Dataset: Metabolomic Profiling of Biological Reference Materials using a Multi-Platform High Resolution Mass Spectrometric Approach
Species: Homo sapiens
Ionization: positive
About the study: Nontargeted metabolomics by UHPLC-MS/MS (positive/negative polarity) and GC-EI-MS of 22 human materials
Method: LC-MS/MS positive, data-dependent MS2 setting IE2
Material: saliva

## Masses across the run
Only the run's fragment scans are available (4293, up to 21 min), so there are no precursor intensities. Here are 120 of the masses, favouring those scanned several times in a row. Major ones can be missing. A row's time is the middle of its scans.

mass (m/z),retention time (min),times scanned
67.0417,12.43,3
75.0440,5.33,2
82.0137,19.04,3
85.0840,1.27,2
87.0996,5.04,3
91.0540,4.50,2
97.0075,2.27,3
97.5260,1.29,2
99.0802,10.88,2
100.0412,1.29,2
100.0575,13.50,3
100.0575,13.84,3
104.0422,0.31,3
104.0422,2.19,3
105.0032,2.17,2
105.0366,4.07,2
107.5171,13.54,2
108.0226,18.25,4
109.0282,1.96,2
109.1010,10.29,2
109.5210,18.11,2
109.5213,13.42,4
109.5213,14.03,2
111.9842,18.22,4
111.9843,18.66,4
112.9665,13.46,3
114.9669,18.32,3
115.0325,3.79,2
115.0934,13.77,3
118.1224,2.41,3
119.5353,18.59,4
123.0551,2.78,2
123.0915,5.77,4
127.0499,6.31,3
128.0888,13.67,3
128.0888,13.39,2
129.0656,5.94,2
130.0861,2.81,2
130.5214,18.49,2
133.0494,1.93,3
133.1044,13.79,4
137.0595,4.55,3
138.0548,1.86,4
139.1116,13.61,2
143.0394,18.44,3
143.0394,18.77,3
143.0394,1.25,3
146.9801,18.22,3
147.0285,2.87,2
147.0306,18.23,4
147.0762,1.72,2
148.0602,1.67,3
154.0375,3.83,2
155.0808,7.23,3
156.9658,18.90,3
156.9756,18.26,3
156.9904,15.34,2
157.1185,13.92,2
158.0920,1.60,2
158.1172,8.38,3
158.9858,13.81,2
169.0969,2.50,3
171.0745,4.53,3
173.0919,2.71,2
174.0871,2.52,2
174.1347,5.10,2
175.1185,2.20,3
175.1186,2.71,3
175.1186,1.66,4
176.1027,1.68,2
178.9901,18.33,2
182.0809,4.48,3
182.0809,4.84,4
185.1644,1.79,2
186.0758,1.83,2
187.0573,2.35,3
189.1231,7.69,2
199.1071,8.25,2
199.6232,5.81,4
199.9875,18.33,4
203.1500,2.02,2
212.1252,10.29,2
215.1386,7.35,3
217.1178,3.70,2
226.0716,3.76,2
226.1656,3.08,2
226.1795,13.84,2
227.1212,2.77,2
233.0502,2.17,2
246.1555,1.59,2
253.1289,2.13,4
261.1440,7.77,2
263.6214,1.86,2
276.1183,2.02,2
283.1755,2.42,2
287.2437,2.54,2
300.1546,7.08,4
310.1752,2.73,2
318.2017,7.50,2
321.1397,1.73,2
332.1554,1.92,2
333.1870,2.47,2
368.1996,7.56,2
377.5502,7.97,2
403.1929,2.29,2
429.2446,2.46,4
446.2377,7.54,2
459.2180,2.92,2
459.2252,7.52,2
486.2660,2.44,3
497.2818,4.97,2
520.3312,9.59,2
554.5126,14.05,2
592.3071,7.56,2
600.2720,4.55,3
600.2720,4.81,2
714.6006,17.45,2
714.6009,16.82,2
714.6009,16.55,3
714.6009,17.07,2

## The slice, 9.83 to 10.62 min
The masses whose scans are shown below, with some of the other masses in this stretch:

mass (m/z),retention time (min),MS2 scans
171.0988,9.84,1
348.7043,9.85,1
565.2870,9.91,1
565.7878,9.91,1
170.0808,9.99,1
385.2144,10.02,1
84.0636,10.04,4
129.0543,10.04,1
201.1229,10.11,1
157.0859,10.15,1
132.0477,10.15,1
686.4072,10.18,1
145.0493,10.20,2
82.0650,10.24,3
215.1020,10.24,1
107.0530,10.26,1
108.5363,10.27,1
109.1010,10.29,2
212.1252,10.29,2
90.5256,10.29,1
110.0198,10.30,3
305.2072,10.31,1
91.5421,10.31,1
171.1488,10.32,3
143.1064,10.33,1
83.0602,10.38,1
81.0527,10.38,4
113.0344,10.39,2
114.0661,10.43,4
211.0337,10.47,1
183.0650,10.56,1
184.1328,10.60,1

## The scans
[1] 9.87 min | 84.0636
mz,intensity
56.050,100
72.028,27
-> Ion C4H7N2+, likely [M+H]+ of C4H6N2; structure open. The selected precursor is its M+1 isotope peak. (p = 0.90)

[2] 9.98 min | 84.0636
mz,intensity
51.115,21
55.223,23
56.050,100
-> Ion C4H7N2+, likely [M+H]+ of C4H6N2; structure open. The selected precursor is its M+1 isotope peak. (p = 0.90)

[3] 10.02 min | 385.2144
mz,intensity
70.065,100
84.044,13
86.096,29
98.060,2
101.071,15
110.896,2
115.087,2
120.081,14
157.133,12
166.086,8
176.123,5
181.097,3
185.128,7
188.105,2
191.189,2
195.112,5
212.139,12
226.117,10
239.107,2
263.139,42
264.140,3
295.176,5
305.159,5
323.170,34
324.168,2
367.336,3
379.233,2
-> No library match. No formula scored well. By mass alone: 157.133 C8H17N2O+, 120.081 C8H10N+, 101.071 C4H9N2O+, 86.096 C5H12N+, 84.044 C4H6NO+, 70.065 C4H8N+. Possible markers: 86.096 (leucine or isoleucine immonium), 70.065 (proline immonium).

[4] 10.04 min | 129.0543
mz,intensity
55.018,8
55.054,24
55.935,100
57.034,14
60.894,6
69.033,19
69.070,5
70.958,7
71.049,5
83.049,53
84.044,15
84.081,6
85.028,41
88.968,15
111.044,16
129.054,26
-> The ion is C6H9O3+. (p = 1.00).
Fragment ions:
55.018 = C3H3O+ (loss of C3H6O2)
55.054 = C4H7+ (loss of C2H2O3)
57.034 = C3H5O+ (loss of C3H4O2)
69.033 = C4H5O+ (loss of C2H4O2)
71.049 = C4H7O+ (loss of C2H2O2)
83.049 = C5H7O+ (loss of CH2O2)
85.028 = C4H5O2+ (loss of C2H4O)
111.044 = C6H7O2+ (loss of H2O)
129.054 = precursor
Ranked candidates for C6H10O4 [M+H-H2O]+:
Isosorbide, OC1COC2C(O)COC12 (0.26)
Glucal, OCC1OC=CC(O)C1O (0.06)
none of these (0.68)

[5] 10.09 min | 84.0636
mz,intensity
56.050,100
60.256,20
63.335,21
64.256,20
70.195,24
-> Ion C4H7N2+, likely [M+H]+ of C4H6N2; structure open. The selected precursor is its M+1 isotope peak. (p = 0.75)

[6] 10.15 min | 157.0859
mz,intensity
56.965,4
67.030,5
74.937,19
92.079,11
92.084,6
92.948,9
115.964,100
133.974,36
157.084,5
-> Likely inorganic or metal-containing ion. (p = 0.80)

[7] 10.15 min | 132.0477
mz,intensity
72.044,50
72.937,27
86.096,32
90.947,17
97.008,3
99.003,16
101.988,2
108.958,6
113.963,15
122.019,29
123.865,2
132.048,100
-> Tentative composition C5H10NOS+.

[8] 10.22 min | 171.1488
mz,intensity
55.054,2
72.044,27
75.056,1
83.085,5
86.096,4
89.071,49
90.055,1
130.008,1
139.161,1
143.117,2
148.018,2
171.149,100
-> Ion C9H19N2O+, likely [M+H]+ of C9H18N2O; structure open. (p = 0.89).
Fragment ions:
72.044 = C3H6NO+ (loss of C6H13N)
83.085 = C6H11+ (loss of C3H8N2O)
86.096 = C5H12N+ (loss of C4H7NO)
89.071 = C3H9N2O+ (loss of C6H10)
143.117 = C7H15N2O+ (loss of C2H4)
171.149 = precursor
Ranked candidates for C9H18N2O [M+H]+:
3-Cyclohexyl-1,1-dimethylurea, CN(C)C(=O)NC1CCCCC1 (0.28)
none of these (0.72)

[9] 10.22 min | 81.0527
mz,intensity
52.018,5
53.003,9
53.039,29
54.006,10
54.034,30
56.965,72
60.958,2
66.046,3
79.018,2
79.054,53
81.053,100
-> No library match. No formula scored well.

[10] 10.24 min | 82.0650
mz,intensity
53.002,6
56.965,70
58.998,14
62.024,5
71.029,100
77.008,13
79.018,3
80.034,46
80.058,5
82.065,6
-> The ion is C5H8N+. Another ion of the same compound would help confirm this. Some main peaks are unassigned, so the spectrum may be mixed.

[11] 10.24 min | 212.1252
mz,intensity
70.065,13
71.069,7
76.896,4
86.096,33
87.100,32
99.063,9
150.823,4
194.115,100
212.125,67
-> Tentative composition C9H19NNaO3+. A better scan would help confirm this. (p = 0.87).
Fragment ions:
70.065 = C4H8N+
86.096 = C5H12N+
194.115 = C9H17NNaO2+ (loss of H2O)
212.125 = precursor

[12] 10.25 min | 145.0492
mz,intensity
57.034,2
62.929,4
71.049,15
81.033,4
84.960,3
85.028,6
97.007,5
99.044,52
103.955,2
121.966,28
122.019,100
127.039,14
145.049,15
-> The ion is C6H9O4+. Some main peaks are unassigned, so the spectrum may be mixed.

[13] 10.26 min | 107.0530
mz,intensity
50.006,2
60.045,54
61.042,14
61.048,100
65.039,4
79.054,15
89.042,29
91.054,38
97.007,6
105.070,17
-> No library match. No formula scored well. Precursor loses H2O to 89.042, CH2O2 to 61.048.

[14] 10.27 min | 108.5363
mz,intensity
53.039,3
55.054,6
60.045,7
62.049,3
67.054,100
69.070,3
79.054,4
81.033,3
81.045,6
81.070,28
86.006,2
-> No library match. No formula scored well.

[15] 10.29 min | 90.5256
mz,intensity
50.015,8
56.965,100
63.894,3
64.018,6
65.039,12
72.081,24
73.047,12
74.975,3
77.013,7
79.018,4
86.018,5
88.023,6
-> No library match. No formula scored well.

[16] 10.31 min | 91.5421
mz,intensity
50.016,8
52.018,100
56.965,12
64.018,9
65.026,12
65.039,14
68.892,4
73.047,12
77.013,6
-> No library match. No formula scored well.

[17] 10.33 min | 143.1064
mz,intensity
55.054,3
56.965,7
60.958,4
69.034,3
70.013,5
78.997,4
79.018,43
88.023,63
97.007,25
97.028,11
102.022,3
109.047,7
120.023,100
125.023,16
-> The ion is C8H15O2+. A better scan would help confirm this. Some main peaks are unassigned, so the spectrum may be mixed.

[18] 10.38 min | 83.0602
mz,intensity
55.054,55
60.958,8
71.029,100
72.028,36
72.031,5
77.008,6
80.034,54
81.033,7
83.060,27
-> Ion C4H7N2+, likely [M+H]+ of C4H6N2; structure open. Some main peaks are unassigned, so the spectrum may be mixed.

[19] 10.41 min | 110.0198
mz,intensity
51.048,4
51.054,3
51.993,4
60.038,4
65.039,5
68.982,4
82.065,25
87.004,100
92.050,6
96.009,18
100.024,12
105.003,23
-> Likely inorganic or metal-containing ion. A better scan would help confirm this. (p = 0.90)

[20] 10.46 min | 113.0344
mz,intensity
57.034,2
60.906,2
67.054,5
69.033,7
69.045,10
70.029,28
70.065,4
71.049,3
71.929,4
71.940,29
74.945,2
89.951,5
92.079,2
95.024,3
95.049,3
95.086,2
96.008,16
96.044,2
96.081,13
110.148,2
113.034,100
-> Tentatively Uracil, O=c1cc[nH]c(=O)[nH]1 (C4H4N2O2, [M+H]+).

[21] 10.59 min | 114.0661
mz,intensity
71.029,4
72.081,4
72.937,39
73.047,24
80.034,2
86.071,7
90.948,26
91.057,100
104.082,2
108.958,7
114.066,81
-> Tentative composition C4H8N3O+. This spectrum alone may not be enough to confirm it. Some main peaks are unassigned, so the spectrum may be mixed.

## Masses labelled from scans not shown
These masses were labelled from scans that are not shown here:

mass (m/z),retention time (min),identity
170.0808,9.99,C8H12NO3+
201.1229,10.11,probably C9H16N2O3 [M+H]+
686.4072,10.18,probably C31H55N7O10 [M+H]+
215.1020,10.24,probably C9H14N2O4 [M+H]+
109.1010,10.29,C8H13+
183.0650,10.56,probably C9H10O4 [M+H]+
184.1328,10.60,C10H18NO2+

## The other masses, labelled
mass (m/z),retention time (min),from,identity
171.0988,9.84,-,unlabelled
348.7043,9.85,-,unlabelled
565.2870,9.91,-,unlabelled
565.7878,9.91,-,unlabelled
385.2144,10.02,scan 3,unlabelled
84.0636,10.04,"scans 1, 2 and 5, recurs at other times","perhaps an isotope peak of C4H7N2+ (perhaps background, or a peak's tail)"
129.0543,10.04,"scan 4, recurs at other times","C6H9O3+ (perhaps background, or a peak's tail)"
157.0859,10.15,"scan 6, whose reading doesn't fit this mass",unlabelled
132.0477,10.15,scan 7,tentatively C5H10NOS+
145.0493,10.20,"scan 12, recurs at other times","probably C6H9O4+ (the spectrum may be mixed) (perhaps background, or a peak's tail)"
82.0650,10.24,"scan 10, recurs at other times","probably C5H8N+ (the spectrum may be mixed) (perhaps background, or a peak's tail)"
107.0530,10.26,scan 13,unlabelled
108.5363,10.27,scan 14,unlabelled
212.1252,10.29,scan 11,tentatively C9H19NNaO3+
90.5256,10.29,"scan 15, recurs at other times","unlabelled (perhaps background, or a peak's tail)"
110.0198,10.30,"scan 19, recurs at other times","probably an inorganic or metal-containing ion (perhaps background, or a peak's tail)"
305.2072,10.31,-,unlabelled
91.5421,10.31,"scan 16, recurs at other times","unlabelled (perhaps background, or a peak's tail)"
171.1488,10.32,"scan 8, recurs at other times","probably C9H18N2O [M+H]+ (perhaps background, or a peak's tail)"
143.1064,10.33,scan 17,probably C8H15O2+ (the spectrum may be mixed)
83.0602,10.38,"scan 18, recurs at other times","probably C4H6N2 [M+H]+ (the spectrum may be mixed) (perhaps background, or a peak's tail)"
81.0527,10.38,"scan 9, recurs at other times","unlabelled (perhaps background, or a peak's tail)"
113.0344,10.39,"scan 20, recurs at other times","tentatively Uracil, C4H4N2O2 [M+H]+ (perhaps background, or a peak's tail)"
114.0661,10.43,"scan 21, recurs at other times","tentatively C4H8N3O+ (the spectrum may be mixed) (perhaps background, or a peak's tail)"
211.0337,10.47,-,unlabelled